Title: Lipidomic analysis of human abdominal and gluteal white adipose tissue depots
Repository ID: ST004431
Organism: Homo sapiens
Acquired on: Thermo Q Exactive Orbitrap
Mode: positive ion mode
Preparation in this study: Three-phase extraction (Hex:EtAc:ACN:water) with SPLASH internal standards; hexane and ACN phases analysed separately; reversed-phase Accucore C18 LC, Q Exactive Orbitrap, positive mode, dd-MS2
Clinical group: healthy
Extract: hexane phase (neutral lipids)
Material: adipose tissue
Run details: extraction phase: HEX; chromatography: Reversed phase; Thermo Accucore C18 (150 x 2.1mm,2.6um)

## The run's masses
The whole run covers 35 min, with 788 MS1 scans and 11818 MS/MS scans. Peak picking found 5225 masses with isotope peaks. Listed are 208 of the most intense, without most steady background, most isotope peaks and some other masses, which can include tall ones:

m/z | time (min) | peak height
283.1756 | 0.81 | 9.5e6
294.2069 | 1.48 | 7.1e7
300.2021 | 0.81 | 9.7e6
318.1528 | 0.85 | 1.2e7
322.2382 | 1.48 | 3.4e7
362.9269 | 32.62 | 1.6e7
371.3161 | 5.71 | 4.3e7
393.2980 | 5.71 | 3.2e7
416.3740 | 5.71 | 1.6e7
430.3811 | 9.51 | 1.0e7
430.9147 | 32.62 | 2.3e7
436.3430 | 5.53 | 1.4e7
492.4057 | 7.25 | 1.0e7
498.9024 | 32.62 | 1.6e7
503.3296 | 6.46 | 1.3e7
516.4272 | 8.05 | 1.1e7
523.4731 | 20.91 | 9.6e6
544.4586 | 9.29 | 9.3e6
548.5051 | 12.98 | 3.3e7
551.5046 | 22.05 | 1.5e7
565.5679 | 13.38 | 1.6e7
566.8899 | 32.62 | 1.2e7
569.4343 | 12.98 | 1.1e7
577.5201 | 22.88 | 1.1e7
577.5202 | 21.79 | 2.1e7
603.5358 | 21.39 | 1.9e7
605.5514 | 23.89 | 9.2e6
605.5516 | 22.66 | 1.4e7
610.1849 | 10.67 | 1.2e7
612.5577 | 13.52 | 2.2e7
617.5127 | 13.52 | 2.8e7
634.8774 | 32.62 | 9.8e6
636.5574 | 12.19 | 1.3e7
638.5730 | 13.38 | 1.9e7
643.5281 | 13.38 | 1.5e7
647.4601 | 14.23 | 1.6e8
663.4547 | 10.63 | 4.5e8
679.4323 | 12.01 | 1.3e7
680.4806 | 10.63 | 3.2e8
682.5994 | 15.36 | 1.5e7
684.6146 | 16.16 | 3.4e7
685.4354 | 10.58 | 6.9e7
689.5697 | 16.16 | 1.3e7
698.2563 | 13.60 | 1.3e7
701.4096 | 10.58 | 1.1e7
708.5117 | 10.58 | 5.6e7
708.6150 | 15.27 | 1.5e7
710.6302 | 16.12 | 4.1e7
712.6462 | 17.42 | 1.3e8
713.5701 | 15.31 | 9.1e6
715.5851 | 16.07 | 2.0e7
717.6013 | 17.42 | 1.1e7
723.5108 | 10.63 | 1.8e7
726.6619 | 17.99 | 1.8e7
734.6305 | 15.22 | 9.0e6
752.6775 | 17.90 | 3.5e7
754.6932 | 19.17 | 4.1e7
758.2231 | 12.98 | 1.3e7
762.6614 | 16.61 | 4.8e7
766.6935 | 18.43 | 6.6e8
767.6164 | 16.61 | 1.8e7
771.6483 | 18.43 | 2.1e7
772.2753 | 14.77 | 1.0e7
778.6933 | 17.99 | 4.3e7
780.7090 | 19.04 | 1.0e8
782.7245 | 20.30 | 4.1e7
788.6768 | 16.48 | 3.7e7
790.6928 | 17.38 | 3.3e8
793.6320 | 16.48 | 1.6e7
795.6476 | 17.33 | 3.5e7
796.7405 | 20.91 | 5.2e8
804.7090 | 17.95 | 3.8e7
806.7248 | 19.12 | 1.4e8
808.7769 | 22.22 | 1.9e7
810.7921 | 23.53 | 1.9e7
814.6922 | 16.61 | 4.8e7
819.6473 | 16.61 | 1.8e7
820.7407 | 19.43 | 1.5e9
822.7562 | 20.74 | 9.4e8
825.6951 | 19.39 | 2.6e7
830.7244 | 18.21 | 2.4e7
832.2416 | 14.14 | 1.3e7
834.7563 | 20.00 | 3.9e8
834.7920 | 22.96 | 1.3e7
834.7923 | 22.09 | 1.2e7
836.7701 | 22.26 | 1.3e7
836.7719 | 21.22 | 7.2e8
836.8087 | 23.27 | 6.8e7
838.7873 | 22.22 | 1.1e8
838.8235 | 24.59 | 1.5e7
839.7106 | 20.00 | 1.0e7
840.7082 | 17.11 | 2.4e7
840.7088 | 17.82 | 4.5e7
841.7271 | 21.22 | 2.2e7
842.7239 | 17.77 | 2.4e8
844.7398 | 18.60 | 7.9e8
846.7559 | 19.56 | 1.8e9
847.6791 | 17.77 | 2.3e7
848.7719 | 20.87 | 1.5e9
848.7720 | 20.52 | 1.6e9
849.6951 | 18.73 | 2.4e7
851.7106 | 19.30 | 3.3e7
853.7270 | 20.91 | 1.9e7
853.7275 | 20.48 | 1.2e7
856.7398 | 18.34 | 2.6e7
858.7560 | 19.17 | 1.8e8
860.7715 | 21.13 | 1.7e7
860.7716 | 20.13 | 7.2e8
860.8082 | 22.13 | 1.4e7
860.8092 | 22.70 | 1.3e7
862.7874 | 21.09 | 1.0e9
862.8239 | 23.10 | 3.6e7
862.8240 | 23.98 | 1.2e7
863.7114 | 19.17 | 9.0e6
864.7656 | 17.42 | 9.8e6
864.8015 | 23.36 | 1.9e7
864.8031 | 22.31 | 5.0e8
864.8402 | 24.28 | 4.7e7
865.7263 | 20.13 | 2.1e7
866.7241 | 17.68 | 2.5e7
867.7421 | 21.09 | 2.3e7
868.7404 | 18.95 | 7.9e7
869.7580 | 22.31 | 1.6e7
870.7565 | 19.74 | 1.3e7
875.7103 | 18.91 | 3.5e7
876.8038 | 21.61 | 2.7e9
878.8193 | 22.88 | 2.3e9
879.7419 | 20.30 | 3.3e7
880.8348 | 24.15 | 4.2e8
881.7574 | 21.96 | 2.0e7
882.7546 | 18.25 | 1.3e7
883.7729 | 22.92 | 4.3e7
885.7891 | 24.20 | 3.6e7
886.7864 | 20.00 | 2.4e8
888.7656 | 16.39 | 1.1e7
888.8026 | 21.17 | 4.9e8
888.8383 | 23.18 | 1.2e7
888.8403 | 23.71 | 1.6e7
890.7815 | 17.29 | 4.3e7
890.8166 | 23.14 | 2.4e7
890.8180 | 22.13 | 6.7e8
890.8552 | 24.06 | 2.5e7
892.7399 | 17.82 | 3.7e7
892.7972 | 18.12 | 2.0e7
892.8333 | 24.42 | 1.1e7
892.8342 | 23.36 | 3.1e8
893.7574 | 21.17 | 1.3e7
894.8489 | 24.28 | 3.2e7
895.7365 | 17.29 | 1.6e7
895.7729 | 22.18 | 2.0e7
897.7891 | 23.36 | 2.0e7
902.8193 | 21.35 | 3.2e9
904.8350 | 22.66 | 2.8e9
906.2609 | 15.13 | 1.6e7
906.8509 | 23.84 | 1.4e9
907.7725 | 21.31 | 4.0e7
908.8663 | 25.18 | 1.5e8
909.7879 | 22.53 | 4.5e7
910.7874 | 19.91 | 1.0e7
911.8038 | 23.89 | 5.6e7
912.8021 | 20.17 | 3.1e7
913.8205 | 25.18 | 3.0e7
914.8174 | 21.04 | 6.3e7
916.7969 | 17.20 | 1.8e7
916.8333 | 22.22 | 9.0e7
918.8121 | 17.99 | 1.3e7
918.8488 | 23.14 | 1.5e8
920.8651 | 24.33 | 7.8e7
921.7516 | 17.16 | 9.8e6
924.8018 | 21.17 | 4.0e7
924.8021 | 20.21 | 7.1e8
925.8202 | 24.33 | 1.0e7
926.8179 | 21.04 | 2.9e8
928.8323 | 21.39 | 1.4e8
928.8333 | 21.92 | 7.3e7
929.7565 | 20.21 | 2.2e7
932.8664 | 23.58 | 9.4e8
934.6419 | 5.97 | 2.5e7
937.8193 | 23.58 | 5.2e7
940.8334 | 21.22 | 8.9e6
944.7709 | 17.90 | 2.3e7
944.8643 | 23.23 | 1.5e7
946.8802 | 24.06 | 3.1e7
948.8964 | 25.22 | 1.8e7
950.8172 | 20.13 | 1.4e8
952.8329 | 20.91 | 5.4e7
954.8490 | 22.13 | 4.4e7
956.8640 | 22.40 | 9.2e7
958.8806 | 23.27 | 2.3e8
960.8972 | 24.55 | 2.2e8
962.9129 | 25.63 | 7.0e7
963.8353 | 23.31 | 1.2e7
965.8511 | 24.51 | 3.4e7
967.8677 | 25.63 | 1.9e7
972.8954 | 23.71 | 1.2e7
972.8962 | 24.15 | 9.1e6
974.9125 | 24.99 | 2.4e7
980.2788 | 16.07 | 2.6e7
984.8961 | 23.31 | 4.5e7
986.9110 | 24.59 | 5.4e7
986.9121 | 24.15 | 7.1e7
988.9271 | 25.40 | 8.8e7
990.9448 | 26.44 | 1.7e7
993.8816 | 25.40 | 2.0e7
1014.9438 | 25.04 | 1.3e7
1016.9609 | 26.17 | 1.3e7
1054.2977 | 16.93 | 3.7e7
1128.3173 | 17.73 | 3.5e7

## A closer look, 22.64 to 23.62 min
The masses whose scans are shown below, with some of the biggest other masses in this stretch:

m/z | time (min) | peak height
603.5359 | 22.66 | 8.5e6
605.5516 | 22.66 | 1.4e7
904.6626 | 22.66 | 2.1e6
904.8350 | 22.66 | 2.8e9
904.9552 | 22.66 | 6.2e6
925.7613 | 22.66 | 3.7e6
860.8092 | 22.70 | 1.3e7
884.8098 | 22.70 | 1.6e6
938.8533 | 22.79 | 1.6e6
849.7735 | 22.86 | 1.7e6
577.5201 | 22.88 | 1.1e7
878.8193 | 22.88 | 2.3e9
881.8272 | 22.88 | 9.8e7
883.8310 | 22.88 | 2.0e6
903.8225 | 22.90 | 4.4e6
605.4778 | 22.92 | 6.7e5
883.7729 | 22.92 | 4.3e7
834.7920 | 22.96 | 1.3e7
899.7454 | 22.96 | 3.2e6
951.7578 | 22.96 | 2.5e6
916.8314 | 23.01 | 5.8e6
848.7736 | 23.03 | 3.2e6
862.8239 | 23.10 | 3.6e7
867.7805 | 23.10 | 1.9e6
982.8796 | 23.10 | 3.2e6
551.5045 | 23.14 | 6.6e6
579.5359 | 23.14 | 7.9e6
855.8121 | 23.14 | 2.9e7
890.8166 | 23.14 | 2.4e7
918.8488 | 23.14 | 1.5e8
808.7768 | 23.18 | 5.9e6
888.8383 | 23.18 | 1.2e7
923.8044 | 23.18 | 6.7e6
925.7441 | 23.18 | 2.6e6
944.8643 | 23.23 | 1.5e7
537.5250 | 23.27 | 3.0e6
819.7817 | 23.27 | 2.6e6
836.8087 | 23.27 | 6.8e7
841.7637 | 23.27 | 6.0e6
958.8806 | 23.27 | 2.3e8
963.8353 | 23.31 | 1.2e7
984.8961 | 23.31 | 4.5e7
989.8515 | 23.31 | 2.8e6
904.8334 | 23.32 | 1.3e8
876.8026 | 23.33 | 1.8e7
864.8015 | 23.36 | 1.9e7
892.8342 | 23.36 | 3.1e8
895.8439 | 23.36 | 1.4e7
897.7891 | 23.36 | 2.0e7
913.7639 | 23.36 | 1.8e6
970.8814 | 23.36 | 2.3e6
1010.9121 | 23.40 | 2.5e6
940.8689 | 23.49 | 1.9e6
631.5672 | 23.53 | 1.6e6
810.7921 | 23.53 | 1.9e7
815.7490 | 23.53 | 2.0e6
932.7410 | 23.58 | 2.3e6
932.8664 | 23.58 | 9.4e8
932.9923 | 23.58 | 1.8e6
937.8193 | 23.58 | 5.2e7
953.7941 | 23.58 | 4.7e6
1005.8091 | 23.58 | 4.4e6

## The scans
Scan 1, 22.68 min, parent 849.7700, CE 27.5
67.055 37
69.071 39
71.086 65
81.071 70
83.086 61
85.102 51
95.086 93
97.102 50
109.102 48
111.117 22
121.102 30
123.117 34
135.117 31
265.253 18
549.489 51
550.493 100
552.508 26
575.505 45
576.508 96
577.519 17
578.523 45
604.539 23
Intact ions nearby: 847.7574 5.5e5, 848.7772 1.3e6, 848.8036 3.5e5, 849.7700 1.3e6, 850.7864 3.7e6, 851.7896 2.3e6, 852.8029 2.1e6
Fragments with one fitting formula: 111.117 C8H15+, 109.102 C8H13+, 97.102 C7H13+, 95.086 C7H11+, 85.102 C6H13+, 83.086 C6H11+, 81.071 C6H9+, 71.086 C5H11+, 69.071 C5H9+, 67.055 C5H7+.

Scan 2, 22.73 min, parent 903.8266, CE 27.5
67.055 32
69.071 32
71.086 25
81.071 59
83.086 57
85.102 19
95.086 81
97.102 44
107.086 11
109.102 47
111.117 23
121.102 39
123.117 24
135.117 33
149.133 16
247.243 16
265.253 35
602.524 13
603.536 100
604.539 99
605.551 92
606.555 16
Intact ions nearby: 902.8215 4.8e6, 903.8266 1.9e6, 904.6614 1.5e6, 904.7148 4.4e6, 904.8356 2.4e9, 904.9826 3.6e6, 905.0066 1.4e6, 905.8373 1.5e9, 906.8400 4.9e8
Fragments with one fitting formula: 111.117 C8H15+, 109.102 C8H13+, 107.086 C8H11+, 97.102 C7H13+, 95.086 C7H11+, 85.102 C6H13+, 83.086 C6H11+, 81.071 C6H9+, 71.086 C5H11+, 69.071 C5H9+, 67.055 C5H7+.

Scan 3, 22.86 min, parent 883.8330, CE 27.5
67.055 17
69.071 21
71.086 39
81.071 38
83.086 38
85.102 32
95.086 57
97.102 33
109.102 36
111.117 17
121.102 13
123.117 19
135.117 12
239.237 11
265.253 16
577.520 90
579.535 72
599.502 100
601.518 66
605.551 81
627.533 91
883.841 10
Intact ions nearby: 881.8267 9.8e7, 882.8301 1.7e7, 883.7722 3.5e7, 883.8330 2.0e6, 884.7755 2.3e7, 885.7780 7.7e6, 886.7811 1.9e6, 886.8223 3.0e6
Fragments with one fitting formula: 111.117 C8H15+, 109.102 C8H13+, 97.102 C7H13+, 95.086 C7H11+, 85.102 C6H13+, 83.086 C6H11+, 81.071 C6H9+, 71.086 C5H11+, 69.071 C5H9+, 67.055 C5H7+. The spectrum may be mixed.

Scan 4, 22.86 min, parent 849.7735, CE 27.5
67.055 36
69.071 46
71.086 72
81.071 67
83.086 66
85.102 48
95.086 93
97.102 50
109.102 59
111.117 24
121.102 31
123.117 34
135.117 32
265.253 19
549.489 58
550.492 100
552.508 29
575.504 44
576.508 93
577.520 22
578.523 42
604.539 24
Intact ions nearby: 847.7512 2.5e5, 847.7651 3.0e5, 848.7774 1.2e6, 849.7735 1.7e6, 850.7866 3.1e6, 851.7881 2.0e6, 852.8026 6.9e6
Ion formula C53H102NO6+; adduct and structure open. What was isolated is the M+1 isotope of that ion.

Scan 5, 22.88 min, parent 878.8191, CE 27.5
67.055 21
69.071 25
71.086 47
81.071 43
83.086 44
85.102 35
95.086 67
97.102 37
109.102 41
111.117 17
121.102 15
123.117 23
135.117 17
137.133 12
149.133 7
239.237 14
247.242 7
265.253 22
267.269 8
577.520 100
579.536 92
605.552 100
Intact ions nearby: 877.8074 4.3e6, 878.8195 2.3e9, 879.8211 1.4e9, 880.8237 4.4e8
Lipid: TG 52:1 (C55H104O6, [M+NH4]+). Sum composition; the individual chains are not resolved.
Peak assignments: m/z 605.552 C39H73O4+ | m/z 579.536 C37H71O4+ | m/z 577.520 C37H69O4+ | m/z 267.269 C18H35O+ | m/z 265.253 C18H33O+ | m/z 247.242 C18H31+ | m/z 239.237 C16H31O+ | m/z 137.133 C10H17+ | m/z 111.117 C8H15+ | m/z 109.102 C8H13+ | m/z 97.102 C7H13+ | m/z 95.086 C7H11+ | m/z 85.102 C6H13+ | m/z 83.086 C6H11+ | m/z 81.071 C6H9+ | m/z 71.086 C5H11+ | m/z 69.071 C5H9+ | m/z 67.055 C5H7+

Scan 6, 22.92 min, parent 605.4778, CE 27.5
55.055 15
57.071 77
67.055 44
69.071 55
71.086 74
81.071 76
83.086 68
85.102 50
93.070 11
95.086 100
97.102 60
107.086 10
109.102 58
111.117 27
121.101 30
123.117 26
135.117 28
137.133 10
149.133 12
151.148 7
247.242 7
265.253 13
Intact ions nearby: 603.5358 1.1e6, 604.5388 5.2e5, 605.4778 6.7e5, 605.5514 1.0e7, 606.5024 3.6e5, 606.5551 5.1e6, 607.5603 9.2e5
Ion C35H66NaO6+, likely [M+Na]+ of C35H66O6; structure open. Likely class: Glycerolipids.
Peak assignments: m/z 151.148 C11H19+ | m/z 137.133 C10H17+ | m/z 111.117 C8H15+ | m/z 109.102 C8H13+ | m/z 107.086 C8H11+ | m/z 97.102 C7H13+ | m/z 95.086 C7H11+ | m/z 93.070 C7H9+ | m/z 85.102 C6H13+ | m/z 83.086 C6H11+ | m/z 81.071 C6H9+ | m/z 71.086 C5H11+ | m/z 69.071 C5H9+ | m/z 67.055 C5H7+ | m/z 57.071 C4H9+ | m/z 55.055 C4H7+

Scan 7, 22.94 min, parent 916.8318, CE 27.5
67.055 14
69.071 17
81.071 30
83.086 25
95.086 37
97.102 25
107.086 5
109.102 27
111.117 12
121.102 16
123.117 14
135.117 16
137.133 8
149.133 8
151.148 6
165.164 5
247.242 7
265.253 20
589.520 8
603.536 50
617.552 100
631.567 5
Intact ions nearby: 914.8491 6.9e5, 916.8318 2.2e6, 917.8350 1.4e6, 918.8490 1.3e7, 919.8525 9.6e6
Ion C58H110NO6+, likely [M+NH4]+ of C58H106O6; structure open.
Peak assignments: m/z 631.567 C41H75O4+ | m/z 617.552 C40H73O4+ | m/z 603.536 C39H71O4+ | m/z 589.520 C38H69O4+ | m/z 265.253 C18H33O+ | m/z 247.242 C18H31+ | m/z 165.164 C12H21+ | m/z 151.148 C11H19+ | m/z 137.133 C10H17+ | m/z 111.117 C8H15+ | m/z 109.102 C8H13+ | m/z 107.086 C8H11+ | m/z 97.102 C7H13+ | m/z 95.086 C7H11+ | m/z 83.086 C6H11+ | m/z 81.071 C6H9+ | m/z 69.071 C5H9+ | m/z 67.055 C5H7+

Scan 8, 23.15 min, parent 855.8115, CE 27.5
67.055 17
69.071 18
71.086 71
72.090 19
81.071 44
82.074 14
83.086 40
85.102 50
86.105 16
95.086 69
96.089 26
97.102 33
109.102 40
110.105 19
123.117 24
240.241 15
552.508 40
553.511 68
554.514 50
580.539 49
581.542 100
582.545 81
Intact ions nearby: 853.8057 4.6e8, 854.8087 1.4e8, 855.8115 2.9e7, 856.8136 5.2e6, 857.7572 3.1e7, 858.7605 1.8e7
Best ion formula, uncertain: C52H107N2O6+. This ion alone may not settle the call.
Peak assignments: m/z 109.102 C8H13+ | m/z 97.102 C7H13+ | m/z 95.086 C7H11+ | m/z 85.102 C6H13+ | m/z 83.086 C6H11+ | m/z 81.071 C6H9+ | m/z 71.086 C5H11+ | m/z 69.071 C5H9+ | m/z 67.055 C5H7+

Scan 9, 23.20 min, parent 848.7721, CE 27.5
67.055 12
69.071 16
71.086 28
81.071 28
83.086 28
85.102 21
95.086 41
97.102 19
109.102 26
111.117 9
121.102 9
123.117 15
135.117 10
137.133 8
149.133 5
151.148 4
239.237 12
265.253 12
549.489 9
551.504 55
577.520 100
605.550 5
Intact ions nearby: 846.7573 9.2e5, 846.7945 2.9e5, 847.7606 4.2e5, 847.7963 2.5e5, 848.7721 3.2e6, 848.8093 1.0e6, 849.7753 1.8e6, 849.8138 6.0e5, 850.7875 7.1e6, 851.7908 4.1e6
Best ion formula, uncertain: C53H102NO6+.
Peak assignments: m/z 577.520 C37H69O4+ | m/z 551.504 C35H67O4+ | m/z 549.489 C35H65O4+ | m/z 265.253 C18H33O+ | m/z 239.237 C16H31O+ | m/z 151.148 C11H19+ | m/z 137.133 C10H17+ | m/z 111.117 C8H15+ | m/z 109.102 C8H13+ | m/z 97.102 C7H13+ | m/z 95.086 C7H11+ | m/z 85.102 C6H13+ | m/z 83.086 C6H11+ | m/z 81.071 C6H9+ | m/z 71.086 C5H11+ | m/z 69.071 C5H9+ | m/z 67.055 C5H7+

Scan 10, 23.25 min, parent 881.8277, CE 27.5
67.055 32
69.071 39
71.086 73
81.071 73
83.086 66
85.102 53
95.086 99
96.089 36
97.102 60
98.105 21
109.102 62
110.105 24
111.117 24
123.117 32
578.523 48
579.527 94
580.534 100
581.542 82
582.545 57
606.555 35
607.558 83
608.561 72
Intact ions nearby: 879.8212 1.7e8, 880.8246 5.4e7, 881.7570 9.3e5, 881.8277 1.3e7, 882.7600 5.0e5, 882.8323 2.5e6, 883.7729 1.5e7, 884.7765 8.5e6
Best ion formula, uncertain: C54H109N2O6+. This ion alone may not settle the call.
Peak assignments: m/z 580.534 C36H70NO4+ | m/z 111.117 C8H15+ | m/z 109.102 C8H13+ | m/z 97.102 C7H13+ | m/z 95.086 C7H11+ | m/z 85.102 C6H13+ | m/z 83.086 C6H11+ | m/z 81.071 C6H9+ | m/z 71.086 C5H11+ | m/z 69.071 C5H9+ | m/z 67.055 C5H7+

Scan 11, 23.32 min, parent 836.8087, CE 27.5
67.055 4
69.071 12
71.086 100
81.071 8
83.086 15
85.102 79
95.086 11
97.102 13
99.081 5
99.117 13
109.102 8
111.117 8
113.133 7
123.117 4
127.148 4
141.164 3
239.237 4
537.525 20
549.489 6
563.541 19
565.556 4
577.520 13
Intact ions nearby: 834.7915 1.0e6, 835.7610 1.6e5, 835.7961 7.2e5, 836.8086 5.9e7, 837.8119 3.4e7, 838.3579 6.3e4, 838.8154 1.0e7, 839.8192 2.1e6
Ion C53H106NO5+, likely [M+NH4]+ of C53H102O5; structure open.
Peak assignments: m/z 563.541 C37H71O3+ | m/z 537.525 C35H69O3+ | m/z 239.237 C16H31O+ | m/z 113.133 C8H17+ | m/z 111.117 C8H15+ | m/z 109.102 C8H13+ | m/z 99.117 C7H15+ | m/z 99.081 C6H11O+ | m/z 97.102 C7H13+ | m/z 95.086 C7H11+ | m/z 85.102 C6H13+ | m/z 83.086 C6H11+ | m/z 81.071 C6H9+ | m/z 71.086 C5H11+ | m/z 69.071 C5H9+

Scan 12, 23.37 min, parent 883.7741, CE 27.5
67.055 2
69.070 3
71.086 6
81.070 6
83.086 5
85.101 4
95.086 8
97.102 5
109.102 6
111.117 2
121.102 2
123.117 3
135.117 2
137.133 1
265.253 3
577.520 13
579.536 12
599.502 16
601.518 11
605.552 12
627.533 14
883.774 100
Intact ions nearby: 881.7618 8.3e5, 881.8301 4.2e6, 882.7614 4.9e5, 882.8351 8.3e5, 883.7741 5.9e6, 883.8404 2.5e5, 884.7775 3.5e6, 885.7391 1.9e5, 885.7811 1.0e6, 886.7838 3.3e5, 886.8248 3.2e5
This mass peaks at the same time as that of scan 5, and the two masses fit one molecule, C55H104O6, as [M+NH4]+ there and [M+Na]+ here. So this ion is probably C55H104NaO6+.
Peak assignments: m/z 883.774 C55H104NaO6+ (precursor) | m/z 627.533 C39H72NaO4+ | m/z 601.518 C37H70NaO4+ | m/z 599.502 C37H68NaO4+ | m/z 265.253 C18H33O+ | m/z 137.133 C10H17+ | m/z 111.117 C8H15+ | m/z 109.102 C8H13+ | m/z 97.102 C7H13+ | m/z 95.086 C7H11+ | m/z 85.101 C6H13+ | m/z 83.086 C6H11+ | m/z 81.070 C6H9+ | m/z 71.086 C5H11+ | m/z 69.070 C5H9+ | m/z 67.055 C5H7+

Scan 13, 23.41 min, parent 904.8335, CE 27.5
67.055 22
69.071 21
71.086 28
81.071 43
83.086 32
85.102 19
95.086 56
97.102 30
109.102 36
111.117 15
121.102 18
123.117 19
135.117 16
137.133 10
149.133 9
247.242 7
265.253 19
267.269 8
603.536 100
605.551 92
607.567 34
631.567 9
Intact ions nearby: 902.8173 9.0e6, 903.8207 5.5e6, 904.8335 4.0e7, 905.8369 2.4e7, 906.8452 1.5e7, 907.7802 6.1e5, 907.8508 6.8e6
triacylglycerol; TG 54:2; C57H106O6; [M+NH4]+. Sum composition; the individual chains are not resolved.
Peak assignments: m/z 631.567 C41H75O4+ | m/z 607.567 C39H75O4+ | m/z 605.551 C39H73O4+ | m/z 603.536 C39H71O4+ | m/z 267.269 C18H35O+ | m/z 265.253 C18H33O+ | m/z 247.242 C18H31+ | m/z 137.133 C10H17+ | m/z 111.117 C8H15+ | m/z 109.102 C8H13+ | m/z 97.102 C7H13+ | m/z 95.086 C7H11+ | m/z 85.102 C6H13+ | m/z 83.086 C6H11+ | m/z 81.071 C6H9+ | m/z 71.086 C5H11+ | m/z 69.071 C5H9+ | m/z 67.055 C5H7+

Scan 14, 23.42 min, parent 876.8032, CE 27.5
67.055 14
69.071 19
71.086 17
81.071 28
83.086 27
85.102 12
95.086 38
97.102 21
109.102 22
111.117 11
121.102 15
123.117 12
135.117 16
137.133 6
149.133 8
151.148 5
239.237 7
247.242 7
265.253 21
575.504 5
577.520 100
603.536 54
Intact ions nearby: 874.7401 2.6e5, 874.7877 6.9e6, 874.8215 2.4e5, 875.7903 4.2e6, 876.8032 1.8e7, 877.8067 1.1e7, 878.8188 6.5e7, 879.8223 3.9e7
triacylglycerol; TG 52:2; C55H102O6; [M+NH4]+. Only the total of carbons and double bonds is known.
Peak assignments: m/z 603.536 C39H71O4+ | m/z 577.520 C37H69O4+ | m/z 575.504 C37H67O4+ | m/z 265.253 C18H33O+ | m/z 247.242 C18H31+ | m/z 239.237 C16H31O+ | m/z 151.148 C11H19+ | m/z 137.133 C10H17+ | m/z 111.117 C8H15+ | m/z 109.102 C8H13+ | m/z 97.102 C7H13+ | m/z 95.086 C7H11+ | m/z 85.102 C6H13+ | m/z 83.086 C6H11+ | m/z 81.071 C6H9+ | m/z 71.086 C5H11+ | m/z 69.071 C5H9+ | m/z 67.055 C5H7+

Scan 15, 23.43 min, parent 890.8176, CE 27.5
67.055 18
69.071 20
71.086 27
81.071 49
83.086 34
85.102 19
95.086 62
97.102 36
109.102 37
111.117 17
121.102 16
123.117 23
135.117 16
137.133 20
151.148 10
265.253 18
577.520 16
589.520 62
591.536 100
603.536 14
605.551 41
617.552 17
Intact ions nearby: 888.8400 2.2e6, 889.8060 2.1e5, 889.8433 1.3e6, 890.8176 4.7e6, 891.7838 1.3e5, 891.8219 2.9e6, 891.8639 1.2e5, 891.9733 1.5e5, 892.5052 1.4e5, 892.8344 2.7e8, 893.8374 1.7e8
triacylglycerol; TG 53:2; C56H104O6; [M+NH4]+. Sum composition; the individual chains are not resolved.
Peak assignments: m/z 617.552 C40H73O4+ | m/z 605.551 C39H73O4+ | m/z 603.536 C39H71O4+ | m/z 591.536 C38H71O4+ | m/z 589.520 C38H69O4+ | m/z 577.520 C37H69O4+ | m/z 265.253 C18H33O+ | m/z 151.148 C11H19+ | m/z 137.133 C10H17+ | m/z 111.117 C8H15+ | m/z 109.102 C8H13+ | m/z 97.102 C7H13+ | m/z 95.086 C7H11+ | m/z 85.102 C6H13+ | m/z 83.086 C6H11+ | m/z 81.071 C6H9+ | m/z 71.086 C5H11+ | m/z 69.071 C5H9+ | m/z 67.055 C5H7+

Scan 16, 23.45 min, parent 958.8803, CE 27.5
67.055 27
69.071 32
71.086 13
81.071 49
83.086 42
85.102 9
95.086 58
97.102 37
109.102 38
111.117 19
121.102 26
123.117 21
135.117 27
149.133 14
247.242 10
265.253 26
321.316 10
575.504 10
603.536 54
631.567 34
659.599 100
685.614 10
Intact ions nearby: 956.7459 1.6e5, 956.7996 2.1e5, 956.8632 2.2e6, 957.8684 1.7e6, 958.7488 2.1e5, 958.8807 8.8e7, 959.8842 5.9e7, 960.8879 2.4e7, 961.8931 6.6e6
[M+NH4]+ of TG 58:3, C61H112O6 (rule-based lipid annotation). Sum composition; the individual chains are not resolved.
Peak assignments: m/z 685.614 C45H81O4+ | m/z 659.599 C43H79O4+ | m/z 631.567 C41H75O4+ | m/z 603.536 C39H71O4+ | m/z 575.504 C37H67O4+ | m/z 321.316 C22H41O+ | m/z 265.253 C18H33O+ | m/z 247.242 C18H31+ | m/z 111.117 C8H15+ | m/z 109.102 C8H13+ | m/z 97.102 C7H13+ | m/z 95.086 C7H11+ | m/z 85.102 C6H13+ | m/z 83.086 C6H11+ | m/z 81.071 C6H9+ | m/z 71.086 C5H11+ | m/z 69.071 C5H9+ | m/z 67.055 C5H7+

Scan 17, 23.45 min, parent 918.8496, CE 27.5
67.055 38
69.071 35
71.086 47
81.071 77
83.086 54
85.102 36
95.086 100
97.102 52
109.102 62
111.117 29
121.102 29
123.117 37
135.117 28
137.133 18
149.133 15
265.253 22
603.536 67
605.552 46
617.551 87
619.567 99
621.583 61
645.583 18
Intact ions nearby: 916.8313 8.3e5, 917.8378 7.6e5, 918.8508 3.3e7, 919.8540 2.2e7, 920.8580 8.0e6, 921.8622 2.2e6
triacylglycerol; TG 55:2; C58H108O6; [M+NH4]+. Sum composition; the individual chains are not resolved.
Peak assignments: m/z 645.583 C42H77O4+ | m/z 621.583 C40H77O4+ | m/z 619.567 C40H75O4+ | m/z 617.551 C40H73O4+ | m/z 605.552 C39H73O4+ | m/z 603.536 C39H71O4+ | m/z 265.253 C18H33O+ | m/z 137.133 C10H17+ | m/z 111.117 C8H15+ | m/z 109.102 C8H13+ | m/z 97.102 C7H13+ | m/z 95.086 C7H11+ | m/z 85.102 C6H13+ | m/z 83.086 C6H11+ | m/z 81.071 C6H9+ | m/z 71.086 C5H11+ | m/z 69.071 C5H9+ | m/z 67.055 C5H7+

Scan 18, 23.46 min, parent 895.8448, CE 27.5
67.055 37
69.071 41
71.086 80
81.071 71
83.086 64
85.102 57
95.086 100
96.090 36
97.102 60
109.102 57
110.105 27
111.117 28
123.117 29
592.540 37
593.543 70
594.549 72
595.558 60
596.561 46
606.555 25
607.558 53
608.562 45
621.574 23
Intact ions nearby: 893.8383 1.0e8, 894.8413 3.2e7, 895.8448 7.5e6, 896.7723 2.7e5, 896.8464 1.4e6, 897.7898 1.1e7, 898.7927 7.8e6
Ion formula C55H111N2O6+; adduct and structure open. This ion alone may not settle the call.
Peak assignments: m/z 594.549 C37H72NO4+ | m/z 111.117 C8H15+ | m/z 109.102 C8H13+ | m/z 97.102 C7H13+ | m/z 95.086 C7H11+ | m/z 85.102 C6H13+ | m/z 83.086 C6H11+ | m/z 81.071 C6H9+ | m/z 71.086 C5H11+ | m/z 69.071 C5H9+ | m/z 67.055 C5H7+

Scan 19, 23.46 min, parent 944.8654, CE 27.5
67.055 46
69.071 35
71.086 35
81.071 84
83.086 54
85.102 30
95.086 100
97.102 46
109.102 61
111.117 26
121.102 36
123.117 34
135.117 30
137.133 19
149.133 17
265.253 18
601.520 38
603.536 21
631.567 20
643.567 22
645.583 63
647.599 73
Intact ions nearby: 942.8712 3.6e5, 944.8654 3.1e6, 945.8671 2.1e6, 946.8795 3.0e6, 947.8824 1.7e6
Lipid: TG 57:3 (C60H110O6, [M+NH4]+).
Peak assignments: m/z 647.599 C42H79O4+ | m/z 645.583 C42H77O4+ | m/z 643.567 C42H75O4+ | m/z 631.567 C41H75O4+ | m/z 603.536 C39H71O4+ | m/z 601.520 C39H69O4+ | m/z 265.253 C18H33O+ | m/z 137.133 C10H17+ | m/z 111.117 C8H15+ | m/z 109.102 C8H13+ | m/z 97.102 C7H13+ | m/z 95.086 C7H11+ | m/z 85.102 C6H13+ | m/z 83.086 C6H11+ | m/z 81.071 C6H9+ | m/z 71.086 C5H11+ | m/z 69.071 C5H9+ | m/z 67.055 C5H7+

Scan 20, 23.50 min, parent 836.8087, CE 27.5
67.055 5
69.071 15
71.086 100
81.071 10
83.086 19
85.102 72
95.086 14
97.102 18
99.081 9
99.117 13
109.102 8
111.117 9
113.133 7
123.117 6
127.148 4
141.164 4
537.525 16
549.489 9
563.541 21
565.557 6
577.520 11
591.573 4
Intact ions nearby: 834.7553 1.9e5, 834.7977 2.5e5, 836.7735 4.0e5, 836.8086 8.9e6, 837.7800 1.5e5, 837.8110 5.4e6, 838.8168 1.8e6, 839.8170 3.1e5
Ion C53H106NO5+, likely [M+NH4]+ of C53H102O5; structure open. Likely class: Glycerolipids.
Peak assignments: m/z 565.557 C37H73O3+ | m/z 563.541 C37H71O3+ | m/z 537.525 C35H69O3+ | m/z 113.133 C8H17+ | m/z 111.117 C8H15+ | m/z 109.102 C8H13+ | m/z 99.117 C7H15+ | m/z 99.081 C6H11O+ | m/z 97.102 C7H13+ | m/z 95.086 C7H11+ | m/z 85.102 C6H13+ | m/z 83.086 C6H11+ | m/z 81.071 C6H9+ | m/z 71.086 C5H11+ | m/z 69.071 C5H9+ | m/z 67.055 C5H7+

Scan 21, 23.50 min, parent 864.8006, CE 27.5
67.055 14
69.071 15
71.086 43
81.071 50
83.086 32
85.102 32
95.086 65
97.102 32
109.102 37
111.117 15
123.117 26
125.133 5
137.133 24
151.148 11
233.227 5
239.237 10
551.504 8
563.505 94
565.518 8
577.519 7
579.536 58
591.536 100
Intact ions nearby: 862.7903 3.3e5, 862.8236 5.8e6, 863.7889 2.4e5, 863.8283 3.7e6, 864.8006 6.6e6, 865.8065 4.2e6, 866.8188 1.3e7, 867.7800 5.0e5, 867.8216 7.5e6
[M+NH4]+ of TG 51:1, C54H102O6 (rule-based lipid annotation). Only the total of carbons and double bonds is known.
Peak assignments: m/z 591.536 C38H71O4+ | m/z 579.536 C37H71O4+ | m/z 563.505 C36H67O4+ | m/z 551.504 C35H67O4+ | m/z 239.237 C16H31O+ | m/z 233.227 C17H29+ | m/z 151.148 C11H19+ | m/z 137.133 C10H17+ | m/z 125.133 C9H17+ | m/z 111.117 C8H15+ | m/z 109.102 C8H13+ | m/z 97.102 C7H13+ | m/z 95.086 C7H11+ | m/z 85.102 C6H13+ | m/z 83.086 C6H11+ | m/z 81.071 C6H9+ | m/z 71.086 C5H11+ | m/z 69.071 C5H9+ | m/z 67.055 C5H7+

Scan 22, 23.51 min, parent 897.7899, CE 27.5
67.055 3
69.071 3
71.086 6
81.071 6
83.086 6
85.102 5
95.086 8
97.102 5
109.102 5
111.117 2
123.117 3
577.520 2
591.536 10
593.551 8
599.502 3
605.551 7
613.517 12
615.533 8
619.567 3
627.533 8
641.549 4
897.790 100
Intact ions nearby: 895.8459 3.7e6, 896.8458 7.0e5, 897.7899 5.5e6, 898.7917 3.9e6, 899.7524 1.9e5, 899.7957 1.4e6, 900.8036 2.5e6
Ion C56H106NaO6+, likely [M+Na]+ of C56H106O6; structure open.
Peak assignments: m/z 897.790 C56H106NaO6+ (precursor) | m/z 641.549 C40H74NaO4+ | m/z 627.533 C39H72NaO4+ | m/z 615.533 C38H72NaO4+ | m/z 613.517 C38H70NaO4+ | m/z 599.502 C37H68NaO4+ | m/z 111.117 C8H15+ | m/z 109.102 C8H13+ | m/z 97.102 C7H13+ | m/z 95.086 C7H11+ | m/z 85.102 C6H13+ | m/z 83.086 C6H11+ | m/z 81.071 C6H9+ | m/z 71.086 C5H11+ | m/z 69.071 C5H9+ | m/z 67.055 C5H7+

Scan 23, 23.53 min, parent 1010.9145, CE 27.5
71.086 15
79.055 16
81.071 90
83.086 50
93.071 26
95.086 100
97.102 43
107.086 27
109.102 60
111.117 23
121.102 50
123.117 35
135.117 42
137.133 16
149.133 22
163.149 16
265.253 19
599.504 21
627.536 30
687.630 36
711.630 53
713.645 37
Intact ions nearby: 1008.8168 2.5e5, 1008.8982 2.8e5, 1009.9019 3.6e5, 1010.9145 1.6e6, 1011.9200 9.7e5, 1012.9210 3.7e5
triacylglycerol; TG 62:5; C65H116O6; [M+NH4]+. Only the total of carbons and double bonds is known.
Peak assignments: m/z 713.645 C47H85O4+ | m/z 711.630 C47H83O4+ | m/z 687.630 C45H83O4+ | m/z 627.536 C41H71O4+ | m/z 599.504 C39H67O4+ | m/z 265.253 C18H33O+ | m/z 163.149 C12H19+ | m/z 137.133 C10H17+ | m/z 111.117 C8H15+ | m/z 109.102 C8H13+ | m/z 107.086 C8H11+ | m/z 97.102 C7H13+ | m/z 95.086 C7H11+ | m/z 93.071 C7H9+ | m/z 83.086 C6H11+ | m/z 81.071 C6H9+ | m/z 79.055 C6H7+ | m/z 71.086 C5H11+

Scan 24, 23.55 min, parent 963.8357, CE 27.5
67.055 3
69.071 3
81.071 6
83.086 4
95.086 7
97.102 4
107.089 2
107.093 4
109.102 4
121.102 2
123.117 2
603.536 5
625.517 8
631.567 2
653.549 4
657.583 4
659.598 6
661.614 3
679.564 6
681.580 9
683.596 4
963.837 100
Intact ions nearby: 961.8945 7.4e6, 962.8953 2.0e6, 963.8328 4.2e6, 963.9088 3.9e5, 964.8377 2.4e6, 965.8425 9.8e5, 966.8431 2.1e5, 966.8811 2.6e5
Appears at about the same time as scan 16, and the two masses fit one molecule, C61H112O6, as [M+NH4]+ there and [M+Na]+ here. The ion is then C61H112NaO6+.
Peak assignments: m/z 963.837 C61H112NaO6+ (precursor) | m/z 683.596 C43H80NaO4+ | m/z 681.580 C43H78NaO4+ | m/z 679.564 C43H76NaO4+ | m/z 653.549 C41H74NaO4+ | m/z 625.517 C39H70NaO4+ | m/z 109.102 C8H13+ | m/z 97.102 C7H13+ | m/z 95.086 C7H11+ | m/z 83.086 C6H11+ | m/z 81.071 C6H9+ | m/z 69.071 C5H9+ | m/z 67.055 C5H7+

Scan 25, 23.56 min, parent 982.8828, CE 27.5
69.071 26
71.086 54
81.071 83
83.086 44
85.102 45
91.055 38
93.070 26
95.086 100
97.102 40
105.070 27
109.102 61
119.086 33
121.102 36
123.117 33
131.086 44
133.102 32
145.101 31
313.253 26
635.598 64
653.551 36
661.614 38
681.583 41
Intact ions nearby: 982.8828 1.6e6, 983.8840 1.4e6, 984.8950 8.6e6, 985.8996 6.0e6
[M+NH4]+ of TG 60:5, C63H112O6 (rule-based lipid annotation).
Peak assignments: m/z 681.583 C45H77O4+ | m/z 661.614 C43H81O4+ | m/z 653.551 C43H73O4+ | m/z 635.598 C41H79O4+ | m/z 313.253 C22H33O+ | m/z 145.101 C11H13+ | m/z 133.102 C10H13+ | m/z 131.086 C10H11+ | m/z 119.086 C9H11+ | m/z 109.102 C8H13+ | m/z 105.070 C8H9+ | m/z 97.102 C7H13+ | m/z 95.086 C7H11+ | m/z 93.070 C7H9+ | m/z 91.055 C7H7+ | m/z 85.102 C6H13+ | m/z 83.086 C6H11+ | m/z 81.071 C6H9+ | m/z 71.086 C5H11+ | m/z 69.071 C5H9+

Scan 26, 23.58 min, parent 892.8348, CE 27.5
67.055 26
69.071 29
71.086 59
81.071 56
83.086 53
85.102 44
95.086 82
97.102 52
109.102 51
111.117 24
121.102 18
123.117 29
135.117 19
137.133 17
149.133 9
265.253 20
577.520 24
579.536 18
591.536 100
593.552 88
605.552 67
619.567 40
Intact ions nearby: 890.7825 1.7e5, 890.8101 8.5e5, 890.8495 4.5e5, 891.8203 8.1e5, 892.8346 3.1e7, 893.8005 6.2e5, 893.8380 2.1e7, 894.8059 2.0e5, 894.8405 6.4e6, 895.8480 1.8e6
Comes out with scan 22, and together they fit one molecule, C56H106O6, as [M+Na]+ there and [M+NH4]+ here. Lipid: TG 53:1 (C56H106O6, [M+NH4]+).
Peak assignments: m/z 619.567 C40H75O4+ | m/z 605.552 C39H73O4+ | m/z 593.552 C38H73O4+ | m/z 591.536 C38H71O4+ | m/z 579.536 C37H71O4+ | m/z 577.520 C37H69O4+ | m/z 265.253 C18H33O+ | m/z 137.133 C10H17+ | m/z 111.117 C8H15+ | m/z 109.102 C8H13+ | m/z 97.102 C7H13+ | m/z 95.086 C7H11+ | m/z 85.102 C6H13+ | m/z 83.086 C6H11+ | m/z 81.071 C6H9+ | m/z 71.086 C5H11+ | m/z 69.071 C5H9+ | m/z 67.055 C5H7+

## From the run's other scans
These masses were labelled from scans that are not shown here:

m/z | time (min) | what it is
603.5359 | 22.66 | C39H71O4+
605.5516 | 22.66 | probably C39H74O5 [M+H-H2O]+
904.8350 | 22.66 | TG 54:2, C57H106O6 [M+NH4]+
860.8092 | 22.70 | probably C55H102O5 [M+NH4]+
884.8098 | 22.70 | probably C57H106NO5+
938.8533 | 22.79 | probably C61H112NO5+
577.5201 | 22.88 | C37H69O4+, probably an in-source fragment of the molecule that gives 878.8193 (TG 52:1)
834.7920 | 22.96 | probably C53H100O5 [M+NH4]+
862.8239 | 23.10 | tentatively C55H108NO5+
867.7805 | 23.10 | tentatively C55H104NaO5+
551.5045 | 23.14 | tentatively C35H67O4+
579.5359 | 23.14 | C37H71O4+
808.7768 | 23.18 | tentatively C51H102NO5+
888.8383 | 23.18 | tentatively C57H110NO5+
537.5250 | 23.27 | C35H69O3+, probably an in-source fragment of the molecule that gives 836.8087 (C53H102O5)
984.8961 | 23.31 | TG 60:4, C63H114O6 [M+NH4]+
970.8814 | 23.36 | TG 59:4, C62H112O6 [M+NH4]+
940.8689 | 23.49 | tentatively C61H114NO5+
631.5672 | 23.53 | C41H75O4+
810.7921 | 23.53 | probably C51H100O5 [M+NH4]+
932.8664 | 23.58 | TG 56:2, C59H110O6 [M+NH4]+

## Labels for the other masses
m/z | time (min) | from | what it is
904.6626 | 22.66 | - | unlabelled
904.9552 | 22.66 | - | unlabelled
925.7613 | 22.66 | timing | probably [M+K]+ of the molecule that gives 904.8350 (TG 54:2)
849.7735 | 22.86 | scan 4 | perhaps an isotope peak of C53H102NO6+
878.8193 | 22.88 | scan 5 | TG 52:1, C55H104O6 [M+NH4]+
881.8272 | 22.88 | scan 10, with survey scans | probably an isotope peak of 878.8193, and not the ion that its scan alone suggests
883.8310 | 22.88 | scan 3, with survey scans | probably an isotope peak of 878.8193
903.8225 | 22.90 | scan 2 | unlabelled
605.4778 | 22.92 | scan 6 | probably C35H66O6 [M+Na]+
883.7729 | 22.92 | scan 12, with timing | probably [M+Na]+ of the molecule that gives 878.8193 (TG 52:1)
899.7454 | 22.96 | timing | probably [M+K]+ of the molecule that gives 878.8193 (TG 52:1)
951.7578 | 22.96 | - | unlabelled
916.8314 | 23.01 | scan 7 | probably C58H106O6 [M+NH4]+
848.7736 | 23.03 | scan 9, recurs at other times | tentatively C53H102NO6+ (perhaps background, or a peak's tail)
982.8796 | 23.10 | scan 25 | TG 60:5, C63H112O6 [M+NH4]+
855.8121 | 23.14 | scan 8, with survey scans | probably an isotope peak of 852.8036, and not the ion that its scan alone suggests
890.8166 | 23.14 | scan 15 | TG 53:2, C56H104O6 [M+NH4]+
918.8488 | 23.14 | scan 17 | TG 55:2, C58H108O6 [M+NH4]+
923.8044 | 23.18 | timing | probably [M+Na]+ of the molecule that gives 918.8488 (TG 55:2)
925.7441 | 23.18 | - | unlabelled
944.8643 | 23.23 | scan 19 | TG 57:3, C60H110O6 [M+NH4]+
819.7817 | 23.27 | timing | probably [M+H]+ of the molecule that gives 836.8087 (C53H102O5)
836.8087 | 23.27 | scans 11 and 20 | probably C53H102O5 [M+NH4]+
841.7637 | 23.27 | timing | probably [M+Na]+ of the molecule that gives 836.8087 (C53H102O5)
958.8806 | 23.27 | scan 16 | TG 58:3, C61H112O6 [M+NH4]+
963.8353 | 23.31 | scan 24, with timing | probably [M+Na]+ of the molecule that gives 958.8806 (TG 58:3)
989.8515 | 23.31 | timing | probably [M+Na]+ of the molecule that gives 984.8961 (TG 60:4)
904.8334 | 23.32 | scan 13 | TG 54:2, C57H106O6 [M+NH4]+
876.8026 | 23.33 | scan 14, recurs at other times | TG 52:2, C55H102O6 [M+NH4]+ (perhaps background, or a peak's tail)
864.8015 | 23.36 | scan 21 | TG 51:1, C54H102O6 [M+NH4]+
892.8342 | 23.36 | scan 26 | TG 53:1, C56H106O6 [M+NH4]+
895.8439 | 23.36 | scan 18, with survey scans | probably an isotope peak of 892.8342, and not the ion that its scan alone suggests
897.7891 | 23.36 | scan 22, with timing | probably [M+Na]+ of the molecule that gives 892.8342 (TG 53:1)
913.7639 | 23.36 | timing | probably [M+K]+ of the molecule that gives 892.8342 (TG 53:1)
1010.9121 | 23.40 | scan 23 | TG 62:5, C65H116O6 [M+NH4]+
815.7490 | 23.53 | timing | probably [M+Na]+ of the molecule that gives 810.7921 (C51H100O5)
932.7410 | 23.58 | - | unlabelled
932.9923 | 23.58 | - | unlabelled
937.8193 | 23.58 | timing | probably [M+Na]+ of the molecule that gives 932.8664 (TG 56:2)
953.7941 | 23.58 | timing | probably [M+K]+ of the molecule that gives 932.8664 (TG 56:2)
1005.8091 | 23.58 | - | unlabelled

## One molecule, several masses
- At 22.66 min, 2 masses probably come from one molecule, TG 54:2 (C57H106O6): 904.8350 [M+NH4]+ and 925.7613 [M+K]+.
- At 22.88 min, 4 masses probably come from one molecule, TG 52:1 (C55H104O6): 878.8193 [M+NH4]+, 883.7729 [M+Na]+, 899.7454 [M+K]+ and 577.5201 fragment.
- At 23.14 min, 2 masses probably come from one molecule, TG 55:2 (C58H108O6): 918.8488 [M+NH4]+ and 923.8044 [M+Na]+.
- At 23.27 min, 2 masses probably come from one molecule, TG 58:3 (C61H112O6): 958.8806 [M+NH4]+ and 963.8353 [M+Na]+.
- At 23.27 min, 4 masses probably come from one molecule, C53H102O5: 836.8087 [M+NH4]+, 819.7817 [M+H]+, 841.7637 [M+Na]+ and 537.5250 fragment.
- At 23.31 min, 2 masses probably come from one molecule, TG 60:4 (C63H114O6): 984.8961 [M+NH4]+ and 989.8515 [M+Na]+.
- At 23.36 min, 3 masses probably come from one molecule, TG 53:1 (C56H106O6): 892.8342 [M+NH4]+, 897.7891 [M+Na]+ and 913.7639 [M+K]+.
- At 23.53 min, 2 masses probably come from one molecule, C51H100O5: 810.7921 [M+NH4]+ and 815.7490 [M+Na]+.
- At 23.58 min, 3 masses probably come from one molecule, TG 56:2 (C59H110O6): 932.8664 [M+NH4]+, 937.8193 [M+Na]+ and 953.7941 [M+K]+.